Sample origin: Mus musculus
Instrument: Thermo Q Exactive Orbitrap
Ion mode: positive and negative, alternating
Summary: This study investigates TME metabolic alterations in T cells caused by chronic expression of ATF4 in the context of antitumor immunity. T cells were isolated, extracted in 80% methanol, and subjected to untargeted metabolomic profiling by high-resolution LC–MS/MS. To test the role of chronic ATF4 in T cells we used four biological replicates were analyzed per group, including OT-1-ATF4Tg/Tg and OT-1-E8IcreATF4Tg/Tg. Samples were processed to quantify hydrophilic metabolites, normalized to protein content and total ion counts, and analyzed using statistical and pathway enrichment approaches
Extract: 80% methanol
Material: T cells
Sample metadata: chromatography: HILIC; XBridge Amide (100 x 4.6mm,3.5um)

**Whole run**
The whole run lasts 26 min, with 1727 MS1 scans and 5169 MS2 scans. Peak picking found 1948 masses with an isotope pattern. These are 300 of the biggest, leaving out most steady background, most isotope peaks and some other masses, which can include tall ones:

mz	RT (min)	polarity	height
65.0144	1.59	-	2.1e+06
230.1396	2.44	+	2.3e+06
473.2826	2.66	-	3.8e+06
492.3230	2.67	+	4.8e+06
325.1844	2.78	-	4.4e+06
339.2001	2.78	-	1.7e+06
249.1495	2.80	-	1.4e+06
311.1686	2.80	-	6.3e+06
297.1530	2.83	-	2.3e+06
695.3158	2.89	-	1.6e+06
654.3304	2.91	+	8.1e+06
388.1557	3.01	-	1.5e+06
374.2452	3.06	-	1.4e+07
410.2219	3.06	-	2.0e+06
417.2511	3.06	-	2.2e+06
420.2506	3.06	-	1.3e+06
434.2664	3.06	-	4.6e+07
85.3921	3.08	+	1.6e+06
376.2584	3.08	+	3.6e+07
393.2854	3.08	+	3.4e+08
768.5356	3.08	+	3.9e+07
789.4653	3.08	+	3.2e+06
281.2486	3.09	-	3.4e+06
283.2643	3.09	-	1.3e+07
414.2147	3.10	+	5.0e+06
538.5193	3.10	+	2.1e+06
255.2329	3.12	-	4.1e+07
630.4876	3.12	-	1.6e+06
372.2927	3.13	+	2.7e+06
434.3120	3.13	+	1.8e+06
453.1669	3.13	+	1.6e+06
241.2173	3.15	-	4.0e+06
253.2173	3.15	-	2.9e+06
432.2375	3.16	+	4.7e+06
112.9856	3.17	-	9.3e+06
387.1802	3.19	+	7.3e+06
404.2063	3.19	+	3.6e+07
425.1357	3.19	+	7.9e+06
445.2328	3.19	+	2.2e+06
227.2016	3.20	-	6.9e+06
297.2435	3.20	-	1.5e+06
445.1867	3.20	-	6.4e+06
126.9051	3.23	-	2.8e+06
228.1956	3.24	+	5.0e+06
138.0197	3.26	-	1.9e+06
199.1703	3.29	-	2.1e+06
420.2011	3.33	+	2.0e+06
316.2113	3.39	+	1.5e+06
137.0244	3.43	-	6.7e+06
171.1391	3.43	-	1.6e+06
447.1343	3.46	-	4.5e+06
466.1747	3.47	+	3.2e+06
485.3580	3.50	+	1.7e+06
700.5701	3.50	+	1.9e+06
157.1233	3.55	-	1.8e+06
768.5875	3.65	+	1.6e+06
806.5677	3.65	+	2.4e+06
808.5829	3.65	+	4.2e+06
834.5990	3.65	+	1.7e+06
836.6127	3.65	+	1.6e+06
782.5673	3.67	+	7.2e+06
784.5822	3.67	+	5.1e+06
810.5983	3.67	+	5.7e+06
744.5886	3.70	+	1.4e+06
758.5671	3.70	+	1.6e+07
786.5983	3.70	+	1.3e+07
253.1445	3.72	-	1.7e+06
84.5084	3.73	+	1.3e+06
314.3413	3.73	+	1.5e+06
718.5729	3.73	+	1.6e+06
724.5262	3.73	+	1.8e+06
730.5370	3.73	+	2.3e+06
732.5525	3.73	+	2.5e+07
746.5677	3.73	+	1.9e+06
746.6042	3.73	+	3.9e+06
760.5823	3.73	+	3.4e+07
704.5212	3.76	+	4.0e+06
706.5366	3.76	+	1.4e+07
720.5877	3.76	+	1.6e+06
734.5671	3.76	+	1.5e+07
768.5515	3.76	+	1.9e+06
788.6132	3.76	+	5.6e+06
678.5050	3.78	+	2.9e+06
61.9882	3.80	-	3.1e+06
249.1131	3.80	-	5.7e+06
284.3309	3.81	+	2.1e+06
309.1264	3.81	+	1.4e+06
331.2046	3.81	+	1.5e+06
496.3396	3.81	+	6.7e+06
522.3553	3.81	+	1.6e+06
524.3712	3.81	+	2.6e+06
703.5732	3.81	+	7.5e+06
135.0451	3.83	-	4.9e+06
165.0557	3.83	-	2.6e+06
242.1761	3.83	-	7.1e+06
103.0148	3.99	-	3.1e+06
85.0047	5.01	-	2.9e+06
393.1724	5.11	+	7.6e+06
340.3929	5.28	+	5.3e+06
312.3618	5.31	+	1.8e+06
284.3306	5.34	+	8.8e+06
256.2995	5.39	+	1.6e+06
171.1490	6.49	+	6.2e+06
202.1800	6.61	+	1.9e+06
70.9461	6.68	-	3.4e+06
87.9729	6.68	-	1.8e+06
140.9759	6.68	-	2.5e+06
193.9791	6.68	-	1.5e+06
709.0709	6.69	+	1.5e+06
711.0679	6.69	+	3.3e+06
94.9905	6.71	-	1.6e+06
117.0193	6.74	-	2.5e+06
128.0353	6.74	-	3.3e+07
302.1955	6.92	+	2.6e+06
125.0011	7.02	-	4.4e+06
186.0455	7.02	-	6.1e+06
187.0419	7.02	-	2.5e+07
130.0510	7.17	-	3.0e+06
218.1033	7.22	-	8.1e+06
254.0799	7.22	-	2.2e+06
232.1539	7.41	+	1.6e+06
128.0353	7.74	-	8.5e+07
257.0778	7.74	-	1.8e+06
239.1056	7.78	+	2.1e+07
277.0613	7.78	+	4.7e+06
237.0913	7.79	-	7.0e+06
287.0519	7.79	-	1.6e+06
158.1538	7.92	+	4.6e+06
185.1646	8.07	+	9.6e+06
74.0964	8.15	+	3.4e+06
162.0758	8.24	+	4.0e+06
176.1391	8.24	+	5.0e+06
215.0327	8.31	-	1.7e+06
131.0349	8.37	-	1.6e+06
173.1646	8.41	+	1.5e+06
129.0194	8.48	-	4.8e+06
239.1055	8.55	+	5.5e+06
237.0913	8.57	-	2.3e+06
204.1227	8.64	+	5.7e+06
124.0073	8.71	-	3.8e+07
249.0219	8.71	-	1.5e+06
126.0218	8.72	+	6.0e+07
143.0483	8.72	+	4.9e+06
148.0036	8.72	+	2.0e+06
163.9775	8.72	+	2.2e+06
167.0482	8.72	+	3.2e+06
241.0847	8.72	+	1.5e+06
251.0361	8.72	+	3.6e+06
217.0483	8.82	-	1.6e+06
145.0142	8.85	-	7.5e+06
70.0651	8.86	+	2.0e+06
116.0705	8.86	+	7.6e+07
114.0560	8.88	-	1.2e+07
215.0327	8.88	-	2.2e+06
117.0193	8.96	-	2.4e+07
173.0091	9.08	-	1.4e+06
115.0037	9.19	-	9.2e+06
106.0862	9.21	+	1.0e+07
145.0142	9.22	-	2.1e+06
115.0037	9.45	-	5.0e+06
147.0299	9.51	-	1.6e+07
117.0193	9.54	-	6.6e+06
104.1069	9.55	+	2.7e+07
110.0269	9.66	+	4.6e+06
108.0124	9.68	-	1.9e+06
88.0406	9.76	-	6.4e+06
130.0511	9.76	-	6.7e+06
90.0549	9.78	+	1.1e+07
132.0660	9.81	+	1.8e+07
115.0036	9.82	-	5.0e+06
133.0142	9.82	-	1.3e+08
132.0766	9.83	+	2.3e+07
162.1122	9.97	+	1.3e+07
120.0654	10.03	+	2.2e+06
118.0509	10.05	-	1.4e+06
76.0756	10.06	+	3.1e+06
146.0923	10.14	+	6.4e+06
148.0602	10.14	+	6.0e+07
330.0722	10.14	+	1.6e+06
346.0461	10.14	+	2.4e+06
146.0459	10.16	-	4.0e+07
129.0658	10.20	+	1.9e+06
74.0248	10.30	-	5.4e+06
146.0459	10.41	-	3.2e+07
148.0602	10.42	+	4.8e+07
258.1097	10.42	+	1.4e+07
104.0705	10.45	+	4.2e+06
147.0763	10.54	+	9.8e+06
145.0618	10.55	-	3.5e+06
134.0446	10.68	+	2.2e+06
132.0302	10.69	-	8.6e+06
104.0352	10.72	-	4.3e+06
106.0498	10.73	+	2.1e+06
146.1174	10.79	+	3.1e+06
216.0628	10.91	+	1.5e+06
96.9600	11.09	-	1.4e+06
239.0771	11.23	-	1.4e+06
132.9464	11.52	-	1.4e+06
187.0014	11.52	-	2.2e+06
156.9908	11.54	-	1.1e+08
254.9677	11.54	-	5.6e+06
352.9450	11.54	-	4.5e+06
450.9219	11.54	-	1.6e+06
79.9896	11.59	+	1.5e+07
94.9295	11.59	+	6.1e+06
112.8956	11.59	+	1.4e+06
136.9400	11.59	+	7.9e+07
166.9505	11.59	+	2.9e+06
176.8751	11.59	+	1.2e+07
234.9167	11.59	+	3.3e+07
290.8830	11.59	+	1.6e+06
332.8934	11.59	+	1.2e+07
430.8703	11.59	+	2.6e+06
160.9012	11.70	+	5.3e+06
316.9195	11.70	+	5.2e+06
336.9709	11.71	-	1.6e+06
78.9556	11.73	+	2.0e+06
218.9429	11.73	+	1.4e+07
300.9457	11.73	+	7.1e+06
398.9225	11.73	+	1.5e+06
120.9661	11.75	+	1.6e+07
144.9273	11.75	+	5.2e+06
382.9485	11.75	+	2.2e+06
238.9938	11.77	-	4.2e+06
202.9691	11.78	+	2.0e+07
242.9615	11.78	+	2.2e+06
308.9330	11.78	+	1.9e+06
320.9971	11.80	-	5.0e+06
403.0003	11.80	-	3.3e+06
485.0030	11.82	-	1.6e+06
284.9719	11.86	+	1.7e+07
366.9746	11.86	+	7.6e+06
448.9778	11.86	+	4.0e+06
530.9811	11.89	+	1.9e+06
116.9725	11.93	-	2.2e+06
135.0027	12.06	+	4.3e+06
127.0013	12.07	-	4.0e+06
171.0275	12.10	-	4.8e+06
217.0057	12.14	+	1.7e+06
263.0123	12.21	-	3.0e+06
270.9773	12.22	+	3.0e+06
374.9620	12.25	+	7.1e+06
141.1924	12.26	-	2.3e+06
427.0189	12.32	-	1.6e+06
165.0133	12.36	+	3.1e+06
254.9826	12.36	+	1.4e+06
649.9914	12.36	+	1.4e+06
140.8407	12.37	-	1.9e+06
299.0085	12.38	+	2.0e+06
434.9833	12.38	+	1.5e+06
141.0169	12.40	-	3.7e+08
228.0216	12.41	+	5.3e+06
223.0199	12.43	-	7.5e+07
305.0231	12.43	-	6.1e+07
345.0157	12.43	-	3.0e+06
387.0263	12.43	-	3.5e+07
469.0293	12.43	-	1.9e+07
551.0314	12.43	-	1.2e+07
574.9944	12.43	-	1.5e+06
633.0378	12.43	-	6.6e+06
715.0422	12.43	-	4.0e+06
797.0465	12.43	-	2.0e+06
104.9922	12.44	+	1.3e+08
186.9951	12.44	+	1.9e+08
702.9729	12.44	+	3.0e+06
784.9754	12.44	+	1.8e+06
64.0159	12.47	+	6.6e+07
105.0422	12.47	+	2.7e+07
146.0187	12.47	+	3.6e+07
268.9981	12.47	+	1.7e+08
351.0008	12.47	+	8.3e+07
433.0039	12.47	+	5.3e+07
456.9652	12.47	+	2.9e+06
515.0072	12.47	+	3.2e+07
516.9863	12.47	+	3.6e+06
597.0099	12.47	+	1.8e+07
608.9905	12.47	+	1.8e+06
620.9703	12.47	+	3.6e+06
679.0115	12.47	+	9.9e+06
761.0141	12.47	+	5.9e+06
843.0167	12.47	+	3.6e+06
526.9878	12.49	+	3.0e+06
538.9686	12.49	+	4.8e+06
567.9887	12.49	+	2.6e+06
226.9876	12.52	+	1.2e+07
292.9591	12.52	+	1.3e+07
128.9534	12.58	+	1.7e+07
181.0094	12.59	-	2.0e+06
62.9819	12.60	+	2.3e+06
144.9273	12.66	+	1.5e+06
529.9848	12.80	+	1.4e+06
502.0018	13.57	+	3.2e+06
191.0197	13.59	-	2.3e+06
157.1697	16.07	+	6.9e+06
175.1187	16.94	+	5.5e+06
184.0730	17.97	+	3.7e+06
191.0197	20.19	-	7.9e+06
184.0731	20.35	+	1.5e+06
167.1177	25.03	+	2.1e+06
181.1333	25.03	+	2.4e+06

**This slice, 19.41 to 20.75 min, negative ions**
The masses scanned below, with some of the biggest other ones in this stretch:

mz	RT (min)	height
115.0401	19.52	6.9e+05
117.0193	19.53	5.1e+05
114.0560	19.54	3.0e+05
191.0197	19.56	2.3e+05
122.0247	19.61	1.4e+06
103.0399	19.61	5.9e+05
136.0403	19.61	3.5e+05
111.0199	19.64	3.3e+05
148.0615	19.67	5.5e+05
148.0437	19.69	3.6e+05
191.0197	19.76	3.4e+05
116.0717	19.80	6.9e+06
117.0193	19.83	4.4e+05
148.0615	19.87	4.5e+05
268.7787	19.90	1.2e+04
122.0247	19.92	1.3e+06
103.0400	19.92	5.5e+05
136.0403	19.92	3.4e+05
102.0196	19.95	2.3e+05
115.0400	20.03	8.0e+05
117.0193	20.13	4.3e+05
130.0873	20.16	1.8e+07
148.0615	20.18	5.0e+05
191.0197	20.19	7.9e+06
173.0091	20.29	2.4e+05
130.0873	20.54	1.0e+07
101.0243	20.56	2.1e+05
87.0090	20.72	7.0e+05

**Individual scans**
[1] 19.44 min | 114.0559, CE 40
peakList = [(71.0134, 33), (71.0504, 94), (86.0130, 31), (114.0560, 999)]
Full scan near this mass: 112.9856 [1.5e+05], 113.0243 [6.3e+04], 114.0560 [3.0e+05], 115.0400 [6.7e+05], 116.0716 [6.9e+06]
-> Ion C5H8NO2-, likely [M-H]- of C5H9NO2; structure open. (p = 0.85).
Peak formulas, by exact mass:
- 71.0134: C3H3O2- (loss of C2H5N)
- 71.0504: C4H7O- (loss of HNCO)
- 114.0560: C5H8NO2- precursor

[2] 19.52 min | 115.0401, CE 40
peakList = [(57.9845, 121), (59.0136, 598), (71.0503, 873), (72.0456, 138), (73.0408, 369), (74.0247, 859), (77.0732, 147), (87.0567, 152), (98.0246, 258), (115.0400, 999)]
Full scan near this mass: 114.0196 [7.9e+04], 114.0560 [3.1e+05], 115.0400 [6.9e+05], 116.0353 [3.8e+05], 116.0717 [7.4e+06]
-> Ion C5H7O3-, likely [M-H]- of C5H8O3; structure open.

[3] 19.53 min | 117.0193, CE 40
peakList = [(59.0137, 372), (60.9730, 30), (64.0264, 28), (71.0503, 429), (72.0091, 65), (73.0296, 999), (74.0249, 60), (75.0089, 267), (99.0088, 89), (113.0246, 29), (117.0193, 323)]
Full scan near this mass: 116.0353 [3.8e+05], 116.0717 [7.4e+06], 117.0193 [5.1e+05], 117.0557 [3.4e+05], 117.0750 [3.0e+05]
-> Composition C4H5O4-; not identified further. (p = 1.00).
Peak formulas, by exact mass:
- 59.0137: C2H3O2- (loss of C2H2O2)
- 73.0296: C3H5O2- (loss of CO2)
- 75.0089: C2H3O3- (loss of C2H2O)
- 99.0088: C4H3O3- (loss of H2O)
- 117.0193: C4H5O4- precursor

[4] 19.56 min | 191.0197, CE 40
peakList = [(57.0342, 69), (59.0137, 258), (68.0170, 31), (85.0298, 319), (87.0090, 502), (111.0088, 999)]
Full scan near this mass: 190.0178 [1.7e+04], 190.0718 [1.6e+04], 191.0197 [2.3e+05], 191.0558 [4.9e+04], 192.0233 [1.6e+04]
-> Level 2: Citric acid | C6H8O7 | [M-H]- | O=C(O)CC(O)(CC(=O)O)C(=O)O.
Peak formulas, by exact mass:
- 57.0342: C3H5O- (loss of C3H2O6)
- 59.0137: C2H3O2- acetate or sugar cross-ring ion
- 85.0298: C4H5O2- (loss of C2H2O5)
- 87.0090: C3H3O3- (loss of C3H4O4)
- 111.0088: C5H3O3- (loss of CH4O4)

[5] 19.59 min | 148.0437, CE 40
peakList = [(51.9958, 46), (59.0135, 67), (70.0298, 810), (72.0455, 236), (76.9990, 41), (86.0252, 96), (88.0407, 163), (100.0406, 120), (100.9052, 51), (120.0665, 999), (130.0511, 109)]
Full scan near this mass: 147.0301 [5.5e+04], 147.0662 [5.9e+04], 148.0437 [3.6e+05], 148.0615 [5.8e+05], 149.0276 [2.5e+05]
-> Composition C5H10NO2S-; not identified further. (p = 0.94) Class: Carboxylic acids and derivatives. The spectrum may be mixed.
Peak formulas, by exact mass:
- 59.0135: C2H3O2- (loss of C3H7NS)
- 70.0298: C3H4NO- (loss of C2H6OS)
- 72.0455: C3H6NO- (loss of C2H4OS)
- 86.0252: C3H4NO2- (loss of C2H6S)
- 88.0407: C3H6NO2- (loss of C2H4S)
- 100.0406: C4H6NO2- (loss of CH4S)

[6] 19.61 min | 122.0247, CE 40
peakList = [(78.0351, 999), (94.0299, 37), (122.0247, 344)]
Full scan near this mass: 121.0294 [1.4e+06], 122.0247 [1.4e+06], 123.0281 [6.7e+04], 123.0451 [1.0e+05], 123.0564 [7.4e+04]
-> Ion C6H4NO2-, likely [M-H]- of C6H5NO2; structure open. (p = 0.99). Class: Pyridines and derivatives.
Peak formulas, by exact mass:
- 78.0351: C5H4N- (loss of CO2)
- 122.0247: C6H4NO2- precursor
Chance of each structure for C6H5NO2 [M-H]-:
- nicotinic acid, O=C(O)c1cccnc1: 0.18
- Isonicotinic acid, O=C(O)c1ccncc1: 0.10
- not listed: 0.72

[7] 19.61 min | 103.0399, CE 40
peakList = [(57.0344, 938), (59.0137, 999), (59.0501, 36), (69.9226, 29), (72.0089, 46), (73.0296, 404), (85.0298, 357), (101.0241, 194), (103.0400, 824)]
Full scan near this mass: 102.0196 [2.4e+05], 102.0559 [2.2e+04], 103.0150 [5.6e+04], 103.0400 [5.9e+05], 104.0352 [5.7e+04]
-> Composition C4H7O3-; not identified further. (p = 1.00).
Peak formulas, by exact mass:
- 57.0344: C3H5O- (loss of CH2O2)
- 59.0137: C2H3O2- (loss of C2H4O)
- 73.0296: C3H5O2- (loss of CH2O)
- 85.0298: C4H5O2- (loss of H2O)
- 103.0400: C4H7O3- precursor

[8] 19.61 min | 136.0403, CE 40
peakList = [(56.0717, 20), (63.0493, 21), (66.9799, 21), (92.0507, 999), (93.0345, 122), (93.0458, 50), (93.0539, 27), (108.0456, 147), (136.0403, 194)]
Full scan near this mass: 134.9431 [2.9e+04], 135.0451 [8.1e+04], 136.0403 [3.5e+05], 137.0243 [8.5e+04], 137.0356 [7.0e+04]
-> Ion C7H6NO2-, likely [M-H]- of C7H7NO2; structure open. (p = 0.98).
Peak formulas, by exact mass:
- 92.0507: C6H6N- (loss of CO2)
- 93.0345: C6H5O- (loss of HNCO)
- 108.0456: C6H6NO- (loss of CO)
- 136.0403: C7H6NO2- precursor
Chance of each structure for C7H7NO2 [M-H]-:
- 2-Aminobenzoic acid, Nc1ccccc1C(=O)O: 0.05
- N-hydroxy-N-phenylformamide, O=CN(O)c1ccccc1: 0.03
- 4-aminobenzoic acid, Nc1ccc(C(=O)O)cc1: 0.03
- not listed: 0.89

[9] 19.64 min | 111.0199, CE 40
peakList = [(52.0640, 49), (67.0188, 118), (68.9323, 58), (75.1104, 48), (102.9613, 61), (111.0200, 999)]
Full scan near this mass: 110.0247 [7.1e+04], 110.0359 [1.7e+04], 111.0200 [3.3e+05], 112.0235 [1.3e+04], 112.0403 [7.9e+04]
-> Composition C4H3N2O2-; not identified further.

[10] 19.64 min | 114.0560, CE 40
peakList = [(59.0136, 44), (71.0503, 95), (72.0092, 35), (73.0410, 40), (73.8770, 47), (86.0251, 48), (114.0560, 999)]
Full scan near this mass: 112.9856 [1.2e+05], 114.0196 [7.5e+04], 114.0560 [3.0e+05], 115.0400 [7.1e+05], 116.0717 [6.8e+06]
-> Ion C5H8NO2-, likely [M-H]- of C5H9NO2; structure open. (p = 0.85).
Peak formulas, by exact mass:
- 59.0136: C2H3O2- (loss of C3H5N)
- 71.0503: C4H7O- (loss of HNCO)
- 72.0092: C2H2NO2- (loss of C3H6)
- 86.0251: C3H4NO2- (loss of C2H4)
- 114.0560: C5H8NO2- precursor
Chance of each structure for C5H9NO2 [M-H]-:
- Proline, O=C(O)C1CCCN1: 0.05
- 3-methyl-2-oxobutanamide, CC(C)C(=O)C(N)=O: 0.03
- CC1(C)C(=O)NC1O (in silico): 0.03
- not listed: 0.89

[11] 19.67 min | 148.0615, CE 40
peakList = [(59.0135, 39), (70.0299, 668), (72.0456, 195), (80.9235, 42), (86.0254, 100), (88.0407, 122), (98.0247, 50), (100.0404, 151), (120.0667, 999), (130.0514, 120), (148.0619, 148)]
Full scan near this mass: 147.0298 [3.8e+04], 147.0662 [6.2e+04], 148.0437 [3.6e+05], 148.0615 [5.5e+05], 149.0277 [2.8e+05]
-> Composition C5H10NO4-; not identified further. (p = 1.00).
Peak formulas, by exact mass:
- 70.0299: C3H4NO- (loss of C2H6O3)
- 72.0456: C3H6NO- (loss of C2H4O3)
- 86.0254: C3H4NO2- (loss of C2H6O2)
- 88.0407: C3H6NO2- (loss of C2H4O2)
- 98.0247: C4H4NO2-
- 100.0404: C4H6NO2- (loss of CH4O2)
- 120.0667: C4H10NO3- (loss of CO)
- 130.0514: C5H8NO3- (loss of H2O)
- 148.0619: C5H10NO4- precursor

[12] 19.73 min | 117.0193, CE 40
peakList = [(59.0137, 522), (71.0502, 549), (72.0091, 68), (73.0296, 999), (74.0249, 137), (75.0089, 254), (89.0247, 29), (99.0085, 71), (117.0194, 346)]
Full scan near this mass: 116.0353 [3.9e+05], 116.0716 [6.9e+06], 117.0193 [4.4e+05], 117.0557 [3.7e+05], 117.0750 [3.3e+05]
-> Composition C4H5O4-; not identified further. (p = 1.00).
Peak formulas, by exact mass:
- 59.0137: C2H3O2- (loss of C2H2O2)
- 73.0296: C3H5O2- (loss of CO2)
- 75.0089: C2H3O3- (loss of C2H2O)
- 99.0085: C4H3O3- (loss of H2O)
- 117.0194: C4H5O4- precursor

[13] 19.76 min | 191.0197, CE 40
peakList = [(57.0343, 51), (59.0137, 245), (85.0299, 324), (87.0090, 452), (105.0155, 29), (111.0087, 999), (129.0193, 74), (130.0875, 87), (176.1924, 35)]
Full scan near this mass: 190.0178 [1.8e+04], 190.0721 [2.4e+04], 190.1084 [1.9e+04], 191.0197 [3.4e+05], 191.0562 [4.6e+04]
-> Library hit: Citric acid; C6H8O7; [M-H]-; O=C(O)CC(O)(CC(=O)O)C(=O)O.
Peak formulas, by exact mass:
- 57.0343: C3H5O- (loss of C3H2O6)
- 59.0137: C2H3O2- acetate or sugar cross-ring ion
- 85.0299: C4H5O2- (loss of C2H2O5)
- 87.0090: C3H3O3- (loss of C3H4O4)
- 111.0087: C5H3O3- (loss of CH4O4)
- 129.0193: C5H5O4- (loss of CH2O3)

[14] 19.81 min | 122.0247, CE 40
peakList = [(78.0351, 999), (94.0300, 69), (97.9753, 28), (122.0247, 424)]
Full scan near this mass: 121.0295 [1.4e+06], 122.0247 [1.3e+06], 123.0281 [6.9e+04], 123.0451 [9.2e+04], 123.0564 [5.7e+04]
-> Ion C6H4NO2-, likely [M-H]- of C6H5NO2; structure open. (p = 0.97).
Peak formulas, by exact mass:
- 78.0351: C5H4N- (loss of CO2)
- 94.0300: C5H4NO- (loss of CO)
- 122.0247: C6H4NO2- precursor
Chance of each structure for C6H5NO2 [M-H]-:
- nicotinic acid, O=C(O)c1cccnc1: 0.36
- Isonicotinic acid, O=C(O)c1ccncc1: 0.05
- Picolinic acid, O=C(O)c1ccccn1: 0.03
- not listed: 0.56

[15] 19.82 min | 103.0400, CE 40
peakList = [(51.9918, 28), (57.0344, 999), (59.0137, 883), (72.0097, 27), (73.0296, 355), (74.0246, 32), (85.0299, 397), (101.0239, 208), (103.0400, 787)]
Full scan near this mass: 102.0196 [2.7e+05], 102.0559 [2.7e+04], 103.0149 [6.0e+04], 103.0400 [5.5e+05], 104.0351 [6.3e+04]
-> Composition C4H7O3-; not identified further. (p = 1.00).
Peak formulas, by exact mass:
- 57.0344: C3H5O- (loss of CH2O2)
- 59.0137: C2H3O2- (loss of C2H4O)
- 73.0296: C3H5O2- (loss of CH2O)
- 85.0299: C4H5O2- (loss of H2O)
- 103.0400: C4H7O3- precursor

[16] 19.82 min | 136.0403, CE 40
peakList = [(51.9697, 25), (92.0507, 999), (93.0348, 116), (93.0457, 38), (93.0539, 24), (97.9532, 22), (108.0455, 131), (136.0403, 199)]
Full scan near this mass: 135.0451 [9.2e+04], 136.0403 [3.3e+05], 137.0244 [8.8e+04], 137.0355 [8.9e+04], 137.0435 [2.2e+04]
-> Ion C7H6NO2-, likely [M-H]- of C7H7NO2; structure open. (p = 0.98).
Peak formulas, by exact mass:
- 92.0507: C6H6N- (loss of CO2)
- 93.0348: C6H5O- (loss of HNCO)
- 108.0455: C6H6NO- (loss of CO)
- 136.0403: C7H6NO2- precursor
Chance of each structure for C7H7NO2 [M-H]-:
- 2-Aminobenzoic acid, Nc1ccccc1C(=O)O: 0.05
- N-hydroxy-N-phenylformamide, O=CN(O)c1ccccc1: 0.03
- 4-aminobenzoic acid, Nc1ccc(C(=O)O)cc1: 0.03
- not listed: 0.89

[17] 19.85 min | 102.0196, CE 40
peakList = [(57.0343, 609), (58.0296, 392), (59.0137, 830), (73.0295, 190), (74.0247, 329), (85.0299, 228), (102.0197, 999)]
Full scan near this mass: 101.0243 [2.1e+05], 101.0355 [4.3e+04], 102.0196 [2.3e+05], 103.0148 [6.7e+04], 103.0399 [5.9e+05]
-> Ion C3H4NO3-, likely [M-H]- of C3H5NO3; structure open. (p = 0.97).
Peak formulas, by exact mass:
- 58.0296: C2H4NO- (loss of CO2)
- 59.0137: C2H3O2- (loss of HNCO)
- 74.0247: C2H4NO2- (loss of CO)
- 102.0197: C3H4NO3- precursor
Chance of each structure for C3H5NO3 [M-H]-:
- N-formyl-N-hydroxyacetamide, CC(=O)N(O)C=O: 0.15
- N-formylglycine, O=CNCC(=O)O: 0.09
- 3-hydroxy-2-oxopropanamide, NC(=O)C(=O)CO (in silico): 0.03
- not listed: 0.73

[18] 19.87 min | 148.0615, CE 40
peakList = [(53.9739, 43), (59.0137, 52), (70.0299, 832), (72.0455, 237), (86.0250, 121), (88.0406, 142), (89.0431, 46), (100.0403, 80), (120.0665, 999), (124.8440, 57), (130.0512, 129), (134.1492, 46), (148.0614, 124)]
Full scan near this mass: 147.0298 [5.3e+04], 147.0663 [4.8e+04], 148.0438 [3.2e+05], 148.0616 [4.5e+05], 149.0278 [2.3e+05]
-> Composition C5H10NO4-; not identified further. (p = 1.00).
Peak formulas, by exact mass:
- 59.0137: C2H3O2- (loss of C3H7NO2)
- 70.0299: C3H4NO- (loss of C2H6O3)
- 72.0455: C3H6NO- (loss of C2H4O3)
- 86.0250: C3H4NO2- (loss of C2H6O2)
- 88.0406: C3H6NO2- (loss of C2H4O2)
- 100.0403: C4H6NO2- (loss of CH4O2)
- 120.0665: C4H10NO3- (loss of CO)
- 130.0512: C5H8NO3- (loss of H2O)
- 148.0614: C5H10NO4- precursor

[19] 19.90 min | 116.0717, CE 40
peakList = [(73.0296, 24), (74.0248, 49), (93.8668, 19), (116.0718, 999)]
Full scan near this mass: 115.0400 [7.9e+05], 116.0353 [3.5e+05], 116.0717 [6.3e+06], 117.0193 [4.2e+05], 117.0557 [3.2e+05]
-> Composition C5H10NO2-; not identified further. (p = 0.99).
Peak formulas, by exact mass:
- 73.0296: C3H5O2- (loss of C2H5N)
- 74.0248: C2H4NO2- (loss of C3H6)
- 116.0718: C5H10NO2- precursor

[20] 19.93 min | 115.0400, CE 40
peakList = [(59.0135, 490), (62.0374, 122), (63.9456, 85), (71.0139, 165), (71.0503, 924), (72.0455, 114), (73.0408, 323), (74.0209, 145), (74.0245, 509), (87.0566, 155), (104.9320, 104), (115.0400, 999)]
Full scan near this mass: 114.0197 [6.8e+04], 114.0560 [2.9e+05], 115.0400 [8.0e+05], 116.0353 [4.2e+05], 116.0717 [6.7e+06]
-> Ion C5H7O3-, likely [M-H]- of C5H8O3; structure open. (p = 0.99).
Peak formulas, by exact mass:
- 59.0135: C2H3O2- (loss of C3H4O)
- 71.0139: C3H3O2- (loss of C2H4O)
- 71.0503: C4H7O- (loss of CO2)
- 115.0400: C5H7O3- precursor
Chance of each structure for C5H8O3 [M-H]-:
- 5-oxopentanoate, O=CCCCC(=O)O: 0.35
- not listed: 0.65

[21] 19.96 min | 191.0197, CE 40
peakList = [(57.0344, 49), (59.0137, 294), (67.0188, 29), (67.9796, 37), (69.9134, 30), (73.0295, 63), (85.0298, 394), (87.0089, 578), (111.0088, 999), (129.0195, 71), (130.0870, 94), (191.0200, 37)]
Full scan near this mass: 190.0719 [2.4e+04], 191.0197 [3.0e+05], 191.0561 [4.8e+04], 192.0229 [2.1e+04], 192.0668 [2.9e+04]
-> Putatively Citric acid (C6H8O7, [M-H]-): O=C(O)CC(O)(CC(=O)O)C(=O)O.
Peak formulas, by exact mass:
- 57.0344: C3H5O- (loss of C3H2O6)
- 59.0137: C2H3O2- acetate or sugar cross-ring ion
- 67.0188: C4H3O- (loss of C2H4O6)
- 85.0298: C4H5O2- (loss of C2H2O5)
- 87.0089: C3H3O3- (loss of C3H4O4)
- 111.0088: C5H3O3- (loss of CH4O4)
- 129.0195: C5H5O4- (loss of CH2O3)
- 191.0200: C6H7O7- precursor

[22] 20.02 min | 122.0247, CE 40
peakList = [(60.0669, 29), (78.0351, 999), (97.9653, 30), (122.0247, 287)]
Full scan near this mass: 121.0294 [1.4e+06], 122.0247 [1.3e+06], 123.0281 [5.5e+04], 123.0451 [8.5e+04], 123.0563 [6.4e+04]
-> Ion C6H4NO2-, likely [M-H]- of C6H5NO2; structure open. (p = 0.93).
Peak formulas, by exact mass:
- 78.0351: C5H4N- (loss of CO2)
- 122.0247: C6H4NO2- precursor
Chance of each structure for C6H5NO2 [M-H]-:
- nicotinic acid, O=C(O)c1cccnc1: 0.41
- Isonicotinic acid, O=C(O)c1ccncc1: 0.13
- 5-cyanopenta-2,4-dienoic acid, N#CC=CC=CC(=O)O: 0.03
- not listed: 0.43

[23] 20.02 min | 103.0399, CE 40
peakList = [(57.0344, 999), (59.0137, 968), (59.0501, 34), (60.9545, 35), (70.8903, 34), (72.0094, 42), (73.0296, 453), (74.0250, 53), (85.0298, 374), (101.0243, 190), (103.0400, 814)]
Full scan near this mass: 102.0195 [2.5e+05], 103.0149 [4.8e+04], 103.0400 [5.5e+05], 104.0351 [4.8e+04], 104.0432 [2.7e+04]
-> Composition C4H7O3-; not identified further. (p = 1.00).
Peak formulas, by exact mass:
- 57.0344: C3H5O- (loss of CH2O2)
- 59.0137: C2H3O2- (loss of C2H4O)
- 73.0296: C3H5O2- (loss of CH2O)
- 85.0298: C4H5O2- (loss of H2O)
- 103.0400: C4H7O3- precursor

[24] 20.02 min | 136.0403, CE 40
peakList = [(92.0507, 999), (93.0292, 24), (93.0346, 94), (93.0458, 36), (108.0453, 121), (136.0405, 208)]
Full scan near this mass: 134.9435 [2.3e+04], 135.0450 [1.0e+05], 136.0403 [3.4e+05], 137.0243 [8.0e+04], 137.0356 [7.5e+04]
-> Ion C7H6NO2-, likely [M-H]- of C7H7NO2; structure open. (p = 0.98).
Peak formulas, by exact mass:
- 92.0507: C6H6N- (loss of CO2)
- 93.0346: C6H5O- (loss of HNCO)
- 108.0453: C6H6NO- (loss of CO)
- 136.0405: C7H6NO2- precursor
Chance of each structure for C7H7NO2 [M-H]-:
- 2-Aminobenzoic acid, Nc1ccccc1C(=O)O: 0.05
- N-hydroxy-N-phenylformamide, O=CN(O)c1ccccc1: 0.03
- 4-aminobenzoic acid, Nc1ccc(C(=O)O)cc1: 0.03
- not listed: 0.89

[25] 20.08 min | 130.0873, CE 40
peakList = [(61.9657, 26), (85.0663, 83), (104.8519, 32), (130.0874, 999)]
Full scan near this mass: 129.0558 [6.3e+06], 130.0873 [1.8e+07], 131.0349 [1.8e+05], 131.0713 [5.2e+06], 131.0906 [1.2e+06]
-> Composition C6H12NO2-; not identified further. (p = 1.00).
Peak formulas, by exact mass:
- 85.0663: C5H9O- (loss of CH3NO)
- 130.0874: C6H12NO2- precursor

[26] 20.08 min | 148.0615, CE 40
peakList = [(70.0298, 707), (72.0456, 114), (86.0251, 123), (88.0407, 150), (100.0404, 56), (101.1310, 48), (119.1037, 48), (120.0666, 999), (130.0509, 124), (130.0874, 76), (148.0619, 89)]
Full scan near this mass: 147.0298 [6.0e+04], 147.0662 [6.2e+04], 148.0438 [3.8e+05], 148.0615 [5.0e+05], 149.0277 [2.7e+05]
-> Composition C5H10NO4-; not identified further. (p = 1.00).
Peak formulas, by exact mass:
- 70.0298: C3H4NO- (loss of C2H6O3)
- 72.0456: C3H6NO- (loss of C2H4O3)
- 86.0251: C3H4NO2- (loss of C2H6O2)
- 88.0407: C3H6NO2- (loss of C2H4O2)
- 100.0404: C4H6NO2- (loss of CH4O2)
- 120.0666: C4H10NO3- (loss of CO)
- 130.0509: C5H8NO3- (loss of H2O)
- 148.0619: C5H10NO4- precursor

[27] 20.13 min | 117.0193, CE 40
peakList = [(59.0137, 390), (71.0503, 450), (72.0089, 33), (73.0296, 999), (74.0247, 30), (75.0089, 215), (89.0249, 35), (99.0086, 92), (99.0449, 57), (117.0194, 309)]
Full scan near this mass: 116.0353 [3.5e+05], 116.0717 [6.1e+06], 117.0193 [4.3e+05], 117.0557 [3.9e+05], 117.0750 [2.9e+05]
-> Composition C4H5O4-; not identified further. (p = 1.00).
Peak formulas, by exact mass:
- 59.0137: C2H3O2- (loss of C2H2O2)
- 73.0296: C3H5O2- (loss of CO2)
- 75.0089: C2H3O3- (loss of C2H2O)
- 99.0086: C4H3O3- (loss of H2O)
- 117.0194: C4H5O4- precursor

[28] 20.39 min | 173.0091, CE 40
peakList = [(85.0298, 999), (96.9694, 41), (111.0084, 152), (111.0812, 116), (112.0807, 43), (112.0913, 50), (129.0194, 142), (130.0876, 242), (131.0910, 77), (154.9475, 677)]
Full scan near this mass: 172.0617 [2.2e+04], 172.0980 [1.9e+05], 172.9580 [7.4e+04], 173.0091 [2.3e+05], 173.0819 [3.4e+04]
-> Composition C6H5O6-; not identified further. (p = 1.00).
Peak formulas, by exact mass:
- 85.0298: C4H5O2- (loss of C2O4)
- 111.0084: C5H3O3- (loss of CH2O3)
- 129.0194: C5H5O4- (loss of CO2)

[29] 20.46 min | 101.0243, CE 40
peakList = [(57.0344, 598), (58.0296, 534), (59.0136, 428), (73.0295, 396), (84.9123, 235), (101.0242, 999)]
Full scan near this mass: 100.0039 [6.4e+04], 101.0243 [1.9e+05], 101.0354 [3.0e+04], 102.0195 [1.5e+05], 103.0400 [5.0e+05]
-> Ion C4H5O3-, likely [M-H]- of C4H6O3; structure open. (p = 0.98).
Peak formulas, by exact mass:
- 57.0344: C3H5O- (loss of CO2)
- 59.0136: C2H3O2- (loss of C2H2O)
- 73.0295: C3H5O2- (loss of CO)
- 101.0242: C4H5O3- precursor
Chance of each structure for C4H6O3 [M-H]-:
- 2-Oxobutyric acid, CCC(=O)C(=O)O: 0.36
- Methylmalonic acid semialdehyde, CC(C=O)C(=O)O: 0.06
- Methyl pyruvate, COC(=O)C(C)=O: 0.05
- 3-hydroxybut-2-enoic acid, CC(O)=CC(=O)O: 0.04
- 1-hydroxybutane-2,3-dione, CC(=O)C(=O)CO (in silico): 0.03
- not listed: 0.46

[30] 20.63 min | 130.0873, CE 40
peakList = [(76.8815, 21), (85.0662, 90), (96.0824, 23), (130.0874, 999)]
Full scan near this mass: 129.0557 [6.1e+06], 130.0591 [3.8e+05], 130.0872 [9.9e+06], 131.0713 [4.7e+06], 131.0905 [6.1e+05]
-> Composition C6H12NO2-; not identified further. (p = 0.98).
Peak formulas, by exact mass:
- 85.0662: C5H9O- (loss of CH3NO)
- 130.0874: C6H12NO2- precursor

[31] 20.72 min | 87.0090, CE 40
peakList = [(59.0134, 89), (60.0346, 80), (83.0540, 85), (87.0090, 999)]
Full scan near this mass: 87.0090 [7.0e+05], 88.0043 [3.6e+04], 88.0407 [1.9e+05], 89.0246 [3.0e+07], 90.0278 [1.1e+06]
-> Ion formula probably C3H3O3-.

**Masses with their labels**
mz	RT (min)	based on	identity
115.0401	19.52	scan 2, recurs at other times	probably C5H8O3 [M-H]- (perhaps background, or a peak's tail)
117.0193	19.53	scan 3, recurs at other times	C4H5O4- (perhaps background, or a peak's tail)
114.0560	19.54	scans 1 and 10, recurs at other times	probably C5H9NO2 [M-H]- (perhaps background, or a peak's tail)
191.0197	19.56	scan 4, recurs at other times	putatively Citric acid, C6H8O7 [M-H]- (perhaps background, or a peak's tail)
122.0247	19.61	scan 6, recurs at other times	probably C6H5NO2 [M-H]- (perhaps background, or a peak's tail)
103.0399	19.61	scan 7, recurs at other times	C4H7O3- (perhaps background, or a peak's tail)
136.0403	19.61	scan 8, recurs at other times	probably C7H7NO2 [M-H]- (perhaps background, or a peak's tail)
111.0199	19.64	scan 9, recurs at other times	probably C4H3N2O2- (perhaps background, or a peak's tail)
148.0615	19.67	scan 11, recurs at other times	C5H10NO4- (perhaps background, or a peak's tail)
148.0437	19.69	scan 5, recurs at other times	C5H10NO2S- (the spectrum may be mixed) (perhaps background, or a peak's tail)
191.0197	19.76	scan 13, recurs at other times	putatively Citric acid, C6H8O7 [M-H]- (perhaps background, or a peak's tail)
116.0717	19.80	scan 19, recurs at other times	C5H10NO2- (perhaps background, or a peak's tail)
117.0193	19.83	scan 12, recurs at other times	C4H5O4- (perhaps background, or a peak's tail)
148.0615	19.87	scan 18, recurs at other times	C5H10NO4- (perhaps background, or a peak's tail)
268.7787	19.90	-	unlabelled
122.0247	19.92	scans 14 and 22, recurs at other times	probably C6H5NO2 [M-H]- (perhaps background, or a peak's tail)
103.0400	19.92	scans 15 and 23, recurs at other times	C4H7O3- (perhaps background, or a peak's tail)
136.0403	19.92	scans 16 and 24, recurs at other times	probably C7H7NO2 [M-H]- (perhaps background, or a peak's tail)
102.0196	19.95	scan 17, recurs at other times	probably C3H5NO3 [M-H]- (perhaps background, or a peak's tail)
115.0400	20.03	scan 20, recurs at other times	probably C5H8O3 [M-H]- (perhaps background, or a peak's tail)
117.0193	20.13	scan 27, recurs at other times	C4H5O4- (perhaps background, or a peak's tail)
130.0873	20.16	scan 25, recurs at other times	C6H12NO2- (perhaps background, or a peak's tail)
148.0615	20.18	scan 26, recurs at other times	C5H10NO4- (perhaps background, or a peak's tail)
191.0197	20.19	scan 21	putatively Citric acid, C6H8O7 [M-H]-
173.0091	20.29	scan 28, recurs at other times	C6H5O6- (perhaps background, or a peak's tail)
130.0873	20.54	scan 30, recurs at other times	C6H12NO2- (perhaps background, or a peak's tail)
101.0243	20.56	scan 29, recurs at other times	probably C4H6O3 [M-H]- (perhaps background, or a peak's tail)
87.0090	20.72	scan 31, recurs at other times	tentatively C3H3O3- (perhaps background, or a peak's tail)